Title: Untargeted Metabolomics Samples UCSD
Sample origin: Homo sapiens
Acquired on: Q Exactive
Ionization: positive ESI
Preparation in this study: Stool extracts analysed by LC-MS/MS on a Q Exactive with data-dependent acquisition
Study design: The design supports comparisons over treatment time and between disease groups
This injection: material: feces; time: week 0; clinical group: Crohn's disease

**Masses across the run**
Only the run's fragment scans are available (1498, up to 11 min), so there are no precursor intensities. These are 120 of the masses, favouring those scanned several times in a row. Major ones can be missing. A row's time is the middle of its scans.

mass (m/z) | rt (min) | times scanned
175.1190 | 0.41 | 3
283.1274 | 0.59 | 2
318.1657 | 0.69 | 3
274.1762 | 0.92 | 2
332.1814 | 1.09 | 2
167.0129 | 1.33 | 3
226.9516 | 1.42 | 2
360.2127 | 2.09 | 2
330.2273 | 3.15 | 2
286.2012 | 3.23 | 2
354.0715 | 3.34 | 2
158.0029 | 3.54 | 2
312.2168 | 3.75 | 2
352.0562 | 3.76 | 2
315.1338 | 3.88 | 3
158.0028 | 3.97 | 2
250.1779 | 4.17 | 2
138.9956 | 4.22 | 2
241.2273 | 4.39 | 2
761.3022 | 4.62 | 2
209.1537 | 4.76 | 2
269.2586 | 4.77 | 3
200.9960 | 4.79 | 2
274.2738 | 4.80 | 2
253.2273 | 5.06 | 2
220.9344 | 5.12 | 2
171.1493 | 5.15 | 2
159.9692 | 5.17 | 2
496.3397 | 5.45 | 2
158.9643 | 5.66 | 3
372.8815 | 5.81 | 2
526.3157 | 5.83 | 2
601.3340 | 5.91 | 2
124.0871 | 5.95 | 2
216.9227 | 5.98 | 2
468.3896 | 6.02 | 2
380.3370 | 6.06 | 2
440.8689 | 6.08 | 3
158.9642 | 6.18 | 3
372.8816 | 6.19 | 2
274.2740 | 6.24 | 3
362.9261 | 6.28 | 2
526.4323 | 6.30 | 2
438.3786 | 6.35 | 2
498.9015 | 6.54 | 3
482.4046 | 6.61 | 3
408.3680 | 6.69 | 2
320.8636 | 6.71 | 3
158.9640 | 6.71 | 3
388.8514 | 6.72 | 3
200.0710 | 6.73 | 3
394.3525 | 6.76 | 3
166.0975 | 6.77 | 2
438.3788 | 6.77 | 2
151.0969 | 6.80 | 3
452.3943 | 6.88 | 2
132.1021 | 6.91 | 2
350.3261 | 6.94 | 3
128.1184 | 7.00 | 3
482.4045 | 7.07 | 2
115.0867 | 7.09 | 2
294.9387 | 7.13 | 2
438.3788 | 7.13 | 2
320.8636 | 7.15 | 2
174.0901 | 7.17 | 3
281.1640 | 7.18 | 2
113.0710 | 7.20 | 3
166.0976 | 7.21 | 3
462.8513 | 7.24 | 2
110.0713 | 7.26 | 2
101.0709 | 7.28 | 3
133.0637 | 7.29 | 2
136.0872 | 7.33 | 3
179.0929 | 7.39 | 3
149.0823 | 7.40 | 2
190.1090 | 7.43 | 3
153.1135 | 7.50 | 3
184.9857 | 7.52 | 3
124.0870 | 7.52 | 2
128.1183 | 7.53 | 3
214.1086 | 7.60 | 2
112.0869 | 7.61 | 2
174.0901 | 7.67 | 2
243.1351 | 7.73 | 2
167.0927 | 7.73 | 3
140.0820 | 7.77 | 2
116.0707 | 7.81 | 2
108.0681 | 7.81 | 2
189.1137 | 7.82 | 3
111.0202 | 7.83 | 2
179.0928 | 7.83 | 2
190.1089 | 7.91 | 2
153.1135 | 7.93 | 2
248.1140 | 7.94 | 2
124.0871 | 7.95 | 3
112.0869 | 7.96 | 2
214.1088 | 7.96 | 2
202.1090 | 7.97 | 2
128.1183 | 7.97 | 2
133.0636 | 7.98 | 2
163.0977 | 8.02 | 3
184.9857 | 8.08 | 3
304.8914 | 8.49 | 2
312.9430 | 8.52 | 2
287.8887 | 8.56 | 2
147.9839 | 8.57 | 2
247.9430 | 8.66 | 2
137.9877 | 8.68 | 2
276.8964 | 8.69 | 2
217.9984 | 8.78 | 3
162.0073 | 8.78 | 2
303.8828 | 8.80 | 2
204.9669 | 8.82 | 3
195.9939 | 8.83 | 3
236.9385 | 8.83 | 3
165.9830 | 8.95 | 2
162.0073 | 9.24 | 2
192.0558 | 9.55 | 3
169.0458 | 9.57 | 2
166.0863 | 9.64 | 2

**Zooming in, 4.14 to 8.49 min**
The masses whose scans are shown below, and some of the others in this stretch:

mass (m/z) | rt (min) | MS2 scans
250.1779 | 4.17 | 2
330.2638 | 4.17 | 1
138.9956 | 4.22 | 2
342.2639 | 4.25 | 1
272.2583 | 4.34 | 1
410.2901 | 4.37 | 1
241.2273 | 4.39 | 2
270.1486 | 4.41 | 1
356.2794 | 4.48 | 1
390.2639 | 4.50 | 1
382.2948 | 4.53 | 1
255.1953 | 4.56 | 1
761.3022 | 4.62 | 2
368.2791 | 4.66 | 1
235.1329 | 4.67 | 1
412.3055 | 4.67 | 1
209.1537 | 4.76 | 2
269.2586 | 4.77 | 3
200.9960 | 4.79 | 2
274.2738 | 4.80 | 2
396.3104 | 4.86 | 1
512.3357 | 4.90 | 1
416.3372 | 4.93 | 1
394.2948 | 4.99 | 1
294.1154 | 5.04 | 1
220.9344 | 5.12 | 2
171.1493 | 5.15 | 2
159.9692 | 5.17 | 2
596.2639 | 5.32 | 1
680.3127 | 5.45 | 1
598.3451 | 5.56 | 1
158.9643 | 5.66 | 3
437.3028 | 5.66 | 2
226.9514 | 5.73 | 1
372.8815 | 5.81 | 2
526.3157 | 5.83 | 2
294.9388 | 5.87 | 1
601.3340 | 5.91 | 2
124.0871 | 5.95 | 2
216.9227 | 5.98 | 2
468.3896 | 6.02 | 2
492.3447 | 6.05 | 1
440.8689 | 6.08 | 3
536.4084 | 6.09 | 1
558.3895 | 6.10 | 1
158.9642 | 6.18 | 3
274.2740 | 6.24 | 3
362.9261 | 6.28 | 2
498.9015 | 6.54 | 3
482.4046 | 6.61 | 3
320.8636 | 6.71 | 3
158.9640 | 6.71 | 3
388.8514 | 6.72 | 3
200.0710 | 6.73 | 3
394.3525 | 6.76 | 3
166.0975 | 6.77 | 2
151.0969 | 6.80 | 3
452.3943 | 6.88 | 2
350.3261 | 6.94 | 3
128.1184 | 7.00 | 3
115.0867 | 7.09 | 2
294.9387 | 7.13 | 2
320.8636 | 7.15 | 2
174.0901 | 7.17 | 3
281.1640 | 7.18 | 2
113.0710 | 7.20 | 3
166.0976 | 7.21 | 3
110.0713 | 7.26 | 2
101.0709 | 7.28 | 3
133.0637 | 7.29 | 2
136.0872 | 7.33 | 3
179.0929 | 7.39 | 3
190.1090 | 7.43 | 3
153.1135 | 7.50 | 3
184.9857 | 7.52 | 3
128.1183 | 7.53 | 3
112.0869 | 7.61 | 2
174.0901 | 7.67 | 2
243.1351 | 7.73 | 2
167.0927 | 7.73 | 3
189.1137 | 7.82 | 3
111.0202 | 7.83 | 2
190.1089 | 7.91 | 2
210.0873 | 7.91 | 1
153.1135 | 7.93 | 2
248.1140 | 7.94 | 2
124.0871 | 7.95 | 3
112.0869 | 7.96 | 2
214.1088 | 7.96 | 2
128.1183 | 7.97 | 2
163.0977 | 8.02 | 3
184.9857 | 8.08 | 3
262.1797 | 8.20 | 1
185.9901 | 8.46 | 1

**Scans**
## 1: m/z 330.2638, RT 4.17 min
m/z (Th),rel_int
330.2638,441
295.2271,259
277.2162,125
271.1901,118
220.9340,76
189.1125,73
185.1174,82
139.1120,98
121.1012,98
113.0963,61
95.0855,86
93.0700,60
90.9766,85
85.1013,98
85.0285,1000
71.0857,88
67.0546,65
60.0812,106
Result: Lipid: CAR 11:0 (C18H35NO4, [M+H]+).
Peaks: 330.2638: C18H36NO4+ (precursor); 295.2271: C18H31O3+ (H2O + NH3 lost); 277.2162: C18H29O2+ (2 H2O + NH3 lost); 271.1901: C15H27O4+ (C3H9N lost); 189.1125: C9H17O4+; 185.1174: C10H17O3+; 139.1120: C9H15O+; 121.1012: C9H13+; 113.0963: C7H13O+; 95.0855: C7H11+; 93.0700: C7H9+; 85.1013: C6H13+; 85.0285: C4H5O2+; 71.0857: C5H11+; 67.0546: C5H7+; 60.0812: C3H10N+

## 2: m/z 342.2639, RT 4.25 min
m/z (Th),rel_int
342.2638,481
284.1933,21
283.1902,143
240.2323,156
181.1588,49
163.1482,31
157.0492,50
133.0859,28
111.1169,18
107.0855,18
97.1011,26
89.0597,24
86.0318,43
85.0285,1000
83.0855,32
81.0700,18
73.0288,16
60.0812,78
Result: Fragments are those of a acylcarnitine. Mass fits CAR 12:1, C19H35NO4, as [M+H]+. Double-bond position and branching are not determined.
Peaks: 342.2638: C19H36NO4+ (precursor); 283.1902: C16H27O4+ (C3H9N lost); 240.2323: C15H30NO+; 181.1588: C12H21O+; 157.0492: C7H9O4+; 85.0285: C4H5O2+; 60.0812: C3H10N+

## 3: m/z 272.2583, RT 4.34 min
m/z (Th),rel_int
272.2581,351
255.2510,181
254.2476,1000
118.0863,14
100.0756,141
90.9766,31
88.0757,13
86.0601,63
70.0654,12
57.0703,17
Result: Likely formula C16H33NO2 ([M+H]+, ion C16H34NO2+).
Peaks: 272.2581: C16H34NO2+ (precursor); 254.2476: C16H32NO+ (H2O lost); 100.0756: C5H10NO+; 86.0601: C4H8NO+
Possible structures for C16H33NO2 [M+H]+ (probability): CCCCCCCCCCCCN1CCOC(O)C1 (in silico) (0.11); none of these (0.89)

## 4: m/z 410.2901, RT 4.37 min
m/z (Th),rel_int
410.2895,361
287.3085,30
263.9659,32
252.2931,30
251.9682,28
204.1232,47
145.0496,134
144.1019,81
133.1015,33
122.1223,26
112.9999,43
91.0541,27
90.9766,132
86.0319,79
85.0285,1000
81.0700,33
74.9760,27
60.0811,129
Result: acylcarnitine; CAR 16:3;O; C23H39NO5; [M+H]+.
Peaks: 410.2895: C23H40NO5+ (precursor); 204.1232: C9H18NO4+; 145.0496: C6H9O4+; 144.1019: C7H14NO2+; 85.0285: C4H5O2+; 60.0811: C3H10N+

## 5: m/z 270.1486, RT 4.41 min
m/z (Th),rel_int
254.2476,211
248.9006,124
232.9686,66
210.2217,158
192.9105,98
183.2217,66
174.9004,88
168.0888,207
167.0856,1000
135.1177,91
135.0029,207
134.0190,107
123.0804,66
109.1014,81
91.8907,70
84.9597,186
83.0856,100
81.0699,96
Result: Tentative composition C17H20NO2+. Much of the strong signal is not assigned to this ion.

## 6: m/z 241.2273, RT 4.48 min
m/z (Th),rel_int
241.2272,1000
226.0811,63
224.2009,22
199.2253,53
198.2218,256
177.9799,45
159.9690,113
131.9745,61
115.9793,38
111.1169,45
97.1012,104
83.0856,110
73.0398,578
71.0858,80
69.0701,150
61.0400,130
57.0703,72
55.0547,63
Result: Likely formula C14H28N2O ([M+H]+, ion C14H29N2O+).
Peaks: 241.2272: C14H29N2O+ (precursor); 198.2218: C13H28N+ (HNCO lost); 111.1169: C8H15+; 97.1012: C7H13+; 83.0856: C6H11+; 73.0398: C2H5N2O+; 71.0858: C5H11+; 69.0701: C5H9+; 57.0703: C4H9+; 55.0547: C4H7+
Possible structures for C14H28N2O [M+H]+ (probability): 5,5-dipentyl-1,3-diazinan-2-one, CCCCCC1(CCCCC)CNC(=O)NC1 (0.08); 4-undecylimidazolidin-2-one, CCCCCCCCCCCC1CNC(=O)N1 (0.08); none of these (0.84)

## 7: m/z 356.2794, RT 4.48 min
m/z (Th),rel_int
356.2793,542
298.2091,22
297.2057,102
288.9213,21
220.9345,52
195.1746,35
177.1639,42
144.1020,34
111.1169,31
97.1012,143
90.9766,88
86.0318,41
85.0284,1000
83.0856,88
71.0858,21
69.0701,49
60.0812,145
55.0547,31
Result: acylcarnitine; CAR 13:1; C20H37NO4; [M+H]+.
Peaks: 356.2793: C20H38NO4+ (precursor); 297.2057: C17H29O4+ (C3H9N lost); 177.1639: C13H21+; 97.1012: C7H13+; 85.0284: C4H5O2+; 83.0856: C6H11+; 69.0701: C5H9+; 60.0812: C3H10N+

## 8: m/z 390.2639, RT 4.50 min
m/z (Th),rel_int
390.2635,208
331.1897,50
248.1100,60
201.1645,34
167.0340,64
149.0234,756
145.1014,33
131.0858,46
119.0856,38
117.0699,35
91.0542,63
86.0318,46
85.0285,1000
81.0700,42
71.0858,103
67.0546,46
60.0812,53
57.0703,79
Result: Composition C23H36NO4+; not identified further. Class: Fatty Acyls.
Peaks: 390.2635: C23H36NO4+ (precursor); 331.1897: C20H27O4+ (C3H9N lost); 167.0340: C8H7O4+; 149.0234: C8H5O3+; 131.0858: C10H11+; 91.0542: C7H7+; 85.0285: C4H5O2+; 81.0700: C6H9+; 71.0858: C5H11+; 67.0546: C5H7+; 60.0812: C3H10N+; 57.0703: C4H9+

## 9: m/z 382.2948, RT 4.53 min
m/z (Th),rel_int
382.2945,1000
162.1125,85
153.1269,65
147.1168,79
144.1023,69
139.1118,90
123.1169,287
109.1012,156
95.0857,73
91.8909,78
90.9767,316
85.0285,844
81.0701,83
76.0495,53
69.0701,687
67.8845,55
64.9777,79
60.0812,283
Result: Composition C22H40NO4+; not identified further.
Peaks: 382.2945: C22H40NO4+ (precursor); 162.1125: C7H16NO3+; 153.1269: C10H17O+; 147.1168: C11H15+; 144.1023: C7H14NO2+; 139.1118: C9H15O+; 123.1169: C9H15+; 109.1012: C8H13+; 95.0857: C7H11+; 85.0285: C4H5O2+; 81.0701: C6H9+; 69.0701: C5H9+; 60.0812: C3H10N+

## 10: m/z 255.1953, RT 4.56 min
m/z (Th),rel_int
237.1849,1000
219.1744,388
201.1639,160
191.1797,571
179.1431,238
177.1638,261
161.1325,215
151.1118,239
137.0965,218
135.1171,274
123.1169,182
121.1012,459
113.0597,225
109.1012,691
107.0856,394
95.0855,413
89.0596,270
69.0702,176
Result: Composition C15H27O3+; not identified further.
Peaks: 237.1849: C15H25O2+ (H2O lost); 219.1744: C15H23O+ (2 H2O lost); 201.1639: C15H21+ (3 H2O lost); 191.1797: C14H23+ (CH2O2 + H2O lost); 179.1431: C12H19O+ (C3H8O2 lost); 177.1638: C13H21+ (C2H6O3 lost); 161.1325: C12H17+; 151.1118: C10H15O+; 137.0965: C9H13O+; 135.1171: C10H15+; 123.1169: C9H15+; 121.1012: C9H13+; 113.0597: C6H9O2+; 109.1012: C8H13+; 107.0856: C8H11+; 95.0855: C7H11+; 69.0702: C5H9+

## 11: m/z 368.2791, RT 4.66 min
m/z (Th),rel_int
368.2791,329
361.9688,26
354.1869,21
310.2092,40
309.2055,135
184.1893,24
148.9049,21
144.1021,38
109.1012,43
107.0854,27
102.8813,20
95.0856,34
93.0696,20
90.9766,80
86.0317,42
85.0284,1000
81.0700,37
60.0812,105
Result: acylcarnitine; CAR 14:2; C21H37NO4; [M+H]+.
Peaks: 368.2791: C21H38NO4+ (precursor); 309.2055: C18H29O4+ (C3H9N lost); 109.1012: C8H13+; 85.0284: C4H5O2+; 60.0812: C3H10N+

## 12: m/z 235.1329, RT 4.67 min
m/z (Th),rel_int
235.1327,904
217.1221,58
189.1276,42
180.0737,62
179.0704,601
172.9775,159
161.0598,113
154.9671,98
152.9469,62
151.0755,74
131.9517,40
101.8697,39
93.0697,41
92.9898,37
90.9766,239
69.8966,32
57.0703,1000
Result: Likely formula C14H18O3 ([M+H]+, ion C14H19O3+).
Peaks: 235.1327: C14H19O3+ (precursor); 217.1221: C14H17O2+ (H2O lost); 189.1276: C13H17O+ (CH2O2 lost); 179.0704: C10H11O3+ (C4H8 lost); 161.0598: C10H9O2+ (C4H10O lost); 151.0755: C9H11O2+ (C5H8O lost); 93.0697: C7H9+; 57.0703: C4H9+
Possible structures for C14H18O3 [M+H]+ (probability): 7-tert-butyl-5,8-dihydroxy-3,4-dihydro-2H-naphthalen-1-one, CC(C)(C)c1cc(O)c2c(c1O)C(=O)CCC2 (0.09); 1-(3-acetyl-5-tert-butyl-2-hydroxyphenyl)ethanone, CC(=O)c1cc(C(C)(C)C)cc(C(C)=O)c1O (0.04); CC(C)(C)c1cc(C(=O)O)c(O)c2c1CCC2 (0.04); none of these (0.83)

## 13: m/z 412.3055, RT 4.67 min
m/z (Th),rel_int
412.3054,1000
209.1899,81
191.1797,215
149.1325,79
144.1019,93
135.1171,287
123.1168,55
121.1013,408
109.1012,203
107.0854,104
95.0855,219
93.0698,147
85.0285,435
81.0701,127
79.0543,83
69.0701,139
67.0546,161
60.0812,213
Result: CAR 16:2;O, C23H41NO5, [M+H]+; acylcarnitine by its class-specific fragments.
Peaks: 412.3054: C23H42NO5+ (precursor); 209.1899: C14H25O+; 191.1797: C14H23+; 149.1325: C11H17+; 144.1019: C7H14NO2+; 135.1171: C10H15+; 123.1168: C9H15+; 121.1013: C9H13+; 109.1012: C8H13+; 107.0854: C8H11+; 95.0855: C7H11+; 93.0698: C7H9+; 85.0285: C4H5O2+; 81.0701: C6H9+; 79.0543: C6H7+; 69.0701: C5H9+; 67.0546: C5H7+; 60.0812: C3H10N+

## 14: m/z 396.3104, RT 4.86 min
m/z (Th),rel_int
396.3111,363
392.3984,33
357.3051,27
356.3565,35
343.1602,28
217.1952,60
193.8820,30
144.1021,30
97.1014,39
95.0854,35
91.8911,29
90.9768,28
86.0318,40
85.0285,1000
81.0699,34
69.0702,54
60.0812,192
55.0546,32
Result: Composition C23H42NO4+; not identified further. Class: Fatty Acyls.
Peaks: 396.3111: C23H42NO4+ (precursor); 217.1952: C16H25+; 85.0285: C4H5O2+; 69.0702: C5H9+; 60.0812: C3H10N+

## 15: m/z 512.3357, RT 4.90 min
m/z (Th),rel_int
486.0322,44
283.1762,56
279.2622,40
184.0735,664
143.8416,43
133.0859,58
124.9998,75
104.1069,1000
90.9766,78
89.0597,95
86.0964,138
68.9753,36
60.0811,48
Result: Tentatively the lipid LPC 16:0;O (C24H50NO8P, [M+H]+).
Peaks: 184.0735: C5H15NO4P+; 133.0859: C6H13O3+; 124.9998: C2H6O4P+; 104.1069: C5H14NO+; 89.0597: C4H9O2+; 86.0964: C5H12N+; 60.0811: C3H10N+

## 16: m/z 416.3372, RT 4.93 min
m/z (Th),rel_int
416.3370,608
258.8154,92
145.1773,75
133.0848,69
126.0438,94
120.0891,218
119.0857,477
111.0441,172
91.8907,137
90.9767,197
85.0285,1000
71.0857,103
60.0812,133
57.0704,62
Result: Level 3: CAR 16:0;O | C23H45NO5 | [M+H]+. Only the carbons, unsaturation and extra oxygens of the chain are known.
Peaks: 416.3370: C23H46NO5+ (precursor); 119.0857: C9H11+; 111.0441: C6H7O2+; 85.0285: C4H5O2+; 71.0857: C5H11+; 60.0812: C3H10N+; 57.0704: C4H9+

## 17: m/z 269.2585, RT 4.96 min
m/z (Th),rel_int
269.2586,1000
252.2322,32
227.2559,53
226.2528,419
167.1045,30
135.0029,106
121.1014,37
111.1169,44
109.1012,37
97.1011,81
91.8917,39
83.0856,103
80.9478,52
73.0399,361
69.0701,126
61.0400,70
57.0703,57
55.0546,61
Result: Tentative composition C16H33N2O+.
Peaks: 269.2586: C16H33N2O+ (precursor); 252.2322: C16H30NO+ (NH3 lost); 226.2528: C15H32N+ (HNCO lost); 121.1014: C9H13+; 111.1169: C8H15+; 109.1012: C8H13+; 97.1011: C7H13+; 83.0856: C6H11+; 73.0399: C2H5N2O+; 69.0701: C5H9+; 57.0703: C4H9+; 55.0546: C4H7+

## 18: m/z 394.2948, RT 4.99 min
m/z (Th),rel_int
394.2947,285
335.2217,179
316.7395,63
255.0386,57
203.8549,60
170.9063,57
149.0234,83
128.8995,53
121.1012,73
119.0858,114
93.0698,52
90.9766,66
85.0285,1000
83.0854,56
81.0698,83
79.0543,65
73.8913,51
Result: Composition C23H40NO4+; not identified further. Class: Fatty Acyls.
Peaks: 394.2947: C23H40NO4+ (precursor); 335.2217: C20H31O4+ (C3H9N lost); 149.0234: C8H5O3+; 121.1012: C9H13+; 119.0858: C9H11+; 93.0698: C7H9+; 85.0285: C4H5O2+; 83.0854: C6H11+; 81.0698: C6H9+; 79.0543: C6H7+

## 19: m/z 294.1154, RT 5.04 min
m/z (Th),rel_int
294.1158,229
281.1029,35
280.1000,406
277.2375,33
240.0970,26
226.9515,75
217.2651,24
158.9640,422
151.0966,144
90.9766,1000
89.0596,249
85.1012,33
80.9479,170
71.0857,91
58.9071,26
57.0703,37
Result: Fragments with one fitting formula: 151.0966 C6H15O4+, 89.0596 C4H9O2+, 71.0857 C5H11+. Commonly read as 89.0596 (polyethylene glycol unit), though other structures fit. Formula: undetermined. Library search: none.

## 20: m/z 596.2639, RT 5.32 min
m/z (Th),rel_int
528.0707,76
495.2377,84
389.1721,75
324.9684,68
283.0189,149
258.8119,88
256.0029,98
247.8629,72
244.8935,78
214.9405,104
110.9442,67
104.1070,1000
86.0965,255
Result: Fragments with one fitting formula: 104.1070 C5H14NO+, 86.0965 C5H12N+. Commonly read as 104.1070 (choline), 86.0965 (leucine or isoleucine immonium), though other structures fit. Formula: undetermined. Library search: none.

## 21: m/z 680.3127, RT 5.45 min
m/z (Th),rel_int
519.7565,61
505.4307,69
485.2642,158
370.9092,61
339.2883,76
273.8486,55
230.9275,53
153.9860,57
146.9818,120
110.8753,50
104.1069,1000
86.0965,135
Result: Fragments with one fitting formula: 104.1069 C5H14NO+, 86.0965 C5H12N+. Commonly read as 104.1069 (choline), though other structures fit. Formula: undetermined. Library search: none.

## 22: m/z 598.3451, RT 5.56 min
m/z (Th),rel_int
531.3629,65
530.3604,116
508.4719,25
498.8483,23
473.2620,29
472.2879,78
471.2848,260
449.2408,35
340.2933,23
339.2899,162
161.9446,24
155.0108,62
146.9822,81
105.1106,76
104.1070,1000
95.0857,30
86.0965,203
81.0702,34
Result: Fragments with one fitting formula: 104.1070 C5H14NO+, 86.0965 C5H12N+. Commonly read as 104.1070 (choline), 86.0965 (leucine or isoleucine immonium), though other structures fit. Formula: undetermined. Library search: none.

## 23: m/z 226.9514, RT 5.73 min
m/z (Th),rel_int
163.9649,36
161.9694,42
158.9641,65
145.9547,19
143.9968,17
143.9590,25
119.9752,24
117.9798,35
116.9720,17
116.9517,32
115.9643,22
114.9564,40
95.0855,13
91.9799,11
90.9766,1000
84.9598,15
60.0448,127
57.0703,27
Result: Likely salt cluster ion.

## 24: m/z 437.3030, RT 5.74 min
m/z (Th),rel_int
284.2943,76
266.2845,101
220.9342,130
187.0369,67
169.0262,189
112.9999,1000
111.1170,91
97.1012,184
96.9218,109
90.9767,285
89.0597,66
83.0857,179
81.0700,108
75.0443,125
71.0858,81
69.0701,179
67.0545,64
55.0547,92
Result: Likely formula C22H45O6P ([M+H]+, ion C22H46O6P+).
Peaks: 187.0369: C4H12O6P+; 169.0262: C4H10O5P+; 112.9999: CH6O4P+; 111.1170: C8H15+; 97.1012: C7H13+; 83.0857: C6H11+; 81.0700: C6H9+; 75.0443: C3H7O2+; 71.0858: C5H11+; 69.0701: C5H9+; 67.0545: C5H7+; 55.0547: C4H7+
Possible structures for C22H45O6P [M+H]+ (probability): CCCCCCCCC=CCCCCCCCCOCC(O)COP(=O)(O)OC (in silico) (0.18); none of these (0.82)

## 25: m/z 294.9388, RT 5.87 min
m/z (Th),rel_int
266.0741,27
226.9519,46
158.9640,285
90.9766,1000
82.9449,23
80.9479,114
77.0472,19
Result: Likely salt cluster ion.

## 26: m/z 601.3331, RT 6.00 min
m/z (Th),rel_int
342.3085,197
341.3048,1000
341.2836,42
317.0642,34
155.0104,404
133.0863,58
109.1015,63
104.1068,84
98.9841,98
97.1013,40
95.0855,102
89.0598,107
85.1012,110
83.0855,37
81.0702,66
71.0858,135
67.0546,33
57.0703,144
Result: Likely the lipid LPI 18:0 (C27H53O12P, [M+H]+).
Peaks: 341.3048: C21H41O3+; 341.2836: C24H37O+; 155.0104: C3H8O5P+; 133.0863: C6H13O3+; 109.1015: C8H13+; 98.9841: H4O4P+; 95.0855: C7H11+; 89.0598: C4H9O2+; 85.1012: C6H13+; 81.0702: C6H9+; 71.0858: C5H11+; 57.0703: C4H9+

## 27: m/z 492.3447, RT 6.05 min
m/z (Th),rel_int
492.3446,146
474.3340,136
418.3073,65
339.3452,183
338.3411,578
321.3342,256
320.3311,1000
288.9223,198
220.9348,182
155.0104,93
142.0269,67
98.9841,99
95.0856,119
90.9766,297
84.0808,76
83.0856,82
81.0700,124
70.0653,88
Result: Likely the lipid LPE O-20:2 (C25H50NO6P, [M+H]+).
Peaks: 492.3446: C25H51NO6P+ (precursor); 474.3340: C25H49NO5P+ (H2O lost); 418.3073: C22H45NO4P+ (C3H6O2 lost); 338.3411: C22H44NO+; 320.3311: C22H42N+; 155.0104: C3H8O5P+; 142.0269: C2H9NO4P+; 98.9841: H4O4P+; 95.0856: C7H11+; 84.0808: C5H10N+; 83.0856: C6H11+; 81.0700: C6H9+; 70.0653: C4H8N+

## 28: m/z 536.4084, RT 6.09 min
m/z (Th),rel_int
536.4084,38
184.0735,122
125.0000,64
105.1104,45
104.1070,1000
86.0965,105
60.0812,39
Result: Likely the lipid LPC O-20:1 (C28H58NO6P, [M+H]+).
Peaks: 536.4084: C28H59NO6P+ (precursor); 184.0735: C5H15NO4P+; 125.0000: C2H6O4P+; 104.1070: C5H14NO+; 86.0965: C5H12N+

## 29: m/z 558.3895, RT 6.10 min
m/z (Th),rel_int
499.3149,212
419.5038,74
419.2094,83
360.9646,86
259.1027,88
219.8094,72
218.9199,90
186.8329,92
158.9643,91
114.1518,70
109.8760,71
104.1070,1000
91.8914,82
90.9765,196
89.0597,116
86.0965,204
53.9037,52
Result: Comes out with scan 28, and the two masses fit one molecule, C28H58NO6P, as [M+H]+ there and [M+Na]+ here. That would make the ion C28H58NNaO6P+.
Peaks: 499.3149: C25H49NaO6P+ (C3H9N lost); 104.1070: C5H14NO+; 86.0965: C5H12N+

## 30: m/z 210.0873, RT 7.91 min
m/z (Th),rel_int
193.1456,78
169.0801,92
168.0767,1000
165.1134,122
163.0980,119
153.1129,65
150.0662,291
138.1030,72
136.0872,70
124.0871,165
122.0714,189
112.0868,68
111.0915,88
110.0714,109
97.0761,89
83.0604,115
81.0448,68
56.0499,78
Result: Tentative composition C9H12N3O3+.
Peaks: 168.0767: C7H10N3O2+ (C2H2O lost); 150.0662: C7H8N3O+ (C2H4O2 lost); 138.1030: C7H12N3+ (C2O3 lost); 136.0872: C7H10N3+ (C2H2O3 lost); 124.0871: C6H10N3+ (C3H2O3 lost); 122.0714: C6H8N3+ (C3H4O3 lost); 112.0868: C5H10N3+ (C4H2O3 lost); 111.0915: C6H11N2+ (C3HNO3 lost); 110.0714: C5H8N3+; 97.0761: C5H9N2+; 83.0604: C4H7N2+; 81.0448: C4H5N2+; 56.0499: C3H6N+

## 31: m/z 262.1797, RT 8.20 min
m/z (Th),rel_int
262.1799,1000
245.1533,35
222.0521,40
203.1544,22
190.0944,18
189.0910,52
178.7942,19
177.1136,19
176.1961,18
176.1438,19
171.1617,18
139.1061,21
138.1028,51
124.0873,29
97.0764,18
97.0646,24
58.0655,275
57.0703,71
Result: Composition C16H24NO2+; not identified further. This scan alone may not settle the call.
Peaks: 262.1799: C16H24NO2+ (precursor); 245.1533: C16H21O2+ (NH3 lost); 189.0910: C12H13O2+ (C4H11N lost); 176.1438: C12H18N+ (C4H6O2 lost); 97.0646: C6H9O+; 58.0655: C3H8N+; 57.0703: C4H9+

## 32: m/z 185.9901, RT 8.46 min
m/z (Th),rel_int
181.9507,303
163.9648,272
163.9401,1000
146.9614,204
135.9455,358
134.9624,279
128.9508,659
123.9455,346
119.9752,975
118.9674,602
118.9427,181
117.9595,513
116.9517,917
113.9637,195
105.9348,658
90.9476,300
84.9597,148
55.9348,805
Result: Likely inorganic or metal-containing ion.

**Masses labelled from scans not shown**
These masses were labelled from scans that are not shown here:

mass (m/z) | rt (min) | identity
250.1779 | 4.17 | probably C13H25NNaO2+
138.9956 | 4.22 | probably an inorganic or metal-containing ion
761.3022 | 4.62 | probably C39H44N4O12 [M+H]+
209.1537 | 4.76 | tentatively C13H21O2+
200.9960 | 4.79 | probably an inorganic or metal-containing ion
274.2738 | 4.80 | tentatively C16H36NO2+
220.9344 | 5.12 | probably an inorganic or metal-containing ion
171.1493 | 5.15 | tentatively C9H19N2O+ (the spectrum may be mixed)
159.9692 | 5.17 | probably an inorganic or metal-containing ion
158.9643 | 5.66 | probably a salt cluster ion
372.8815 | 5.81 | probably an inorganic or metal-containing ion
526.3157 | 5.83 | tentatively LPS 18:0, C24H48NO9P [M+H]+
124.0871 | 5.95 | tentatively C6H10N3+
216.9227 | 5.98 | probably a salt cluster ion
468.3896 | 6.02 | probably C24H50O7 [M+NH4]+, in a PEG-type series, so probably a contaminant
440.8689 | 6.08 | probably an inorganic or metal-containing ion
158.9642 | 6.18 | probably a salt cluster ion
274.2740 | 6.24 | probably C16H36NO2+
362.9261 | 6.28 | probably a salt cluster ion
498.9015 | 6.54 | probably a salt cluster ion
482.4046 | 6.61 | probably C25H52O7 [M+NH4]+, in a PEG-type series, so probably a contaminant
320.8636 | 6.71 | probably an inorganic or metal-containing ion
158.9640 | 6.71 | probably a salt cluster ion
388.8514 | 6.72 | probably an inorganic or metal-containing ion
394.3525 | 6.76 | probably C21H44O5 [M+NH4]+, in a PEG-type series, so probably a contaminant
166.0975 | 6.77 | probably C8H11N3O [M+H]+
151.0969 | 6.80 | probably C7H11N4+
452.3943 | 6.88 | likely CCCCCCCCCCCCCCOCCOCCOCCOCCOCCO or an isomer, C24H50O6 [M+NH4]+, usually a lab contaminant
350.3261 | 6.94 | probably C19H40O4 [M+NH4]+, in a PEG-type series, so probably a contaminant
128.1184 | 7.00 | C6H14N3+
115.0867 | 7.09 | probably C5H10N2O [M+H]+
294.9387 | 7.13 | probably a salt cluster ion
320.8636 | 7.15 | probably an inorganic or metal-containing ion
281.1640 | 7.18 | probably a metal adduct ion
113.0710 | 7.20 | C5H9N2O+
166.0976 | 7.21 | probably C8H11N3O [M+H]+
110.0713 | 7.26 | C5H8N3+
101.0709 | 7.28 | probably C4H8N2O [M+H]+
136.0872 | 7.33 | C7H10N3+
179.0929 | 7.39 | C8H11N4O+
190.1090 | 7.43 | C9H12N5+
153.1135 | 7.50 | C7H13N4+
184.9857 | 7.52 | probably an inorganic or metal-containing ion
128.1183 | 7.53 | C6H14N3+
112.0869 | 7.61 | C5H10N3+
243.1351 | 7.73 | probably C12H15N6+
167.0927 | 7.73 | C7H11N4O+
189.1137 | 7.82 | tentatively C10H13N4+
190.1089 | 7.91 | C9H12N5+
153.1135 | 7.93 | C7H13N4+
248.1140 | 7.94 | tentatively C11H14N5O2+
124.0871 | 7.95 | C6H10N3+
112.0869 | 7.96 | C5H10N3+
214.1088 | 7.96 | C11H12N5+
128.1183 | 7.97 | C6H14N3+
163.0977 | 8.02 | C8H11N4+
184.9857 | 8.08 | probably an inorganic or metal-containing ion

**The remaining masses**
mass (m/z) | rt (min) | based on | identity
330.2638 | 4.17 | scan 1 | CAR 11:0, C18H35NO4 [M+H]+
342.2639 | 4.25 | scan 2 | CAR 12:1, C19H35NO4 [M+H]+
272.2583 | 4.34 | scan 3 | probably C16H33NO2 [M+H]+
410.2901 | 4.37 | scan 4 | CAR 16:3;O, C23H39NO5 [M+H]+
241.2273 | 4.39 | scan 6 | probably C14H28N2O [M+H]+
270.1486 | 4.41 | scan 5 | tentatively C17H20NO2+ (the spectrum may be mixed)
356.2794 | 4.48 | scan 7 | CAR 13:1, C20H37NO4 [M+H]+
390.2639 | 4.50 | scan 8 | C23H36NO4+
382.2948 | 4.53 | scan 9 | C22H40NO4+
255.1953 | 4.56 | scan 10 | C15H27O3+
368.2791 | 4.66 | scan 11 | CAR 14:2, C21H37NO4 [M+H]+
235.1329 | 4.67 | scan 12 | probably C14H18O3 [M+H]+
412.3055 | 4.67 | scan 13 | CAR 16:2;O, C23H41NO5 [M+H]+
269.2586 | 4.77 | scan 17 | tentatively C16H33N2O+
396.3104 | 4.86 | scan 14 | C23H42NO4+
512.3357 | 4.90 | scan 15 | tentatively LPC 16:0;O, C24H50NO8P [M+H]+
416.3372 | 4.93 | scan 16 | CAR 16:0;O, C23H45NO5 [M+H]+
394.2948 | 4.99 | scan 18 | C23H40NO4+
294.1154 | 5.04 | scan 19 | unassigned
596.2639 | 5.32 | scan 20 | unassigned
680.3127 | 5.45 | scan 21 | unassigned
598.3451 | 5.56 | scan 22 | unassigned
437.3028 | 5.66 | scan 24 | probably C22H45O6P [M+H]+
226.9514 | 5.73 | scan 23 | probably a salt cluster ion
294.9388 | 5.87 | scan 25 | probably a salt cluster ion
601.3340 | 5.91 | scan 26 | likely LPI 18:0, C27H53O12P [M+H]+
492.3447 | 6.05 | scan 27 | likely LPE O-20:2, C25H50NO6P [M+H]+
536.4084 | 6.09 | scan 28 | likely LPC O-20:1, C28H58NO6P [M+H]+
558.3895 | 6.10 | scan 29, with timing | probably [M+Na]+ of the molecule that gives 536.4084 (likely LPC O-20:1)
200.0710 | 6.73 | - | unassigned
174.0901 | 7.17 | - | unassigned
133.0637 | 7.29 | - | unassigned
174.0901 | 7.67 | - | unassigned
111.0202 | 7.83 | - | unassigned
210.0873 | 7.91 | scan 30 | tentatively C9H12N3O3+
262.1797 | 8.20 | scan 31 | probably C16H24NO2+
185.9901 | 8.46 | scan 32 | probably an inorganic or metal-containing ion

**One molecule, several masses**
- At 6.09 min, 2 masses probably come from one molecule, likely LPC O-20:1 (C28H58NO6P): 536.4084 [M+H]+ and 558.3895 [M+Na]+.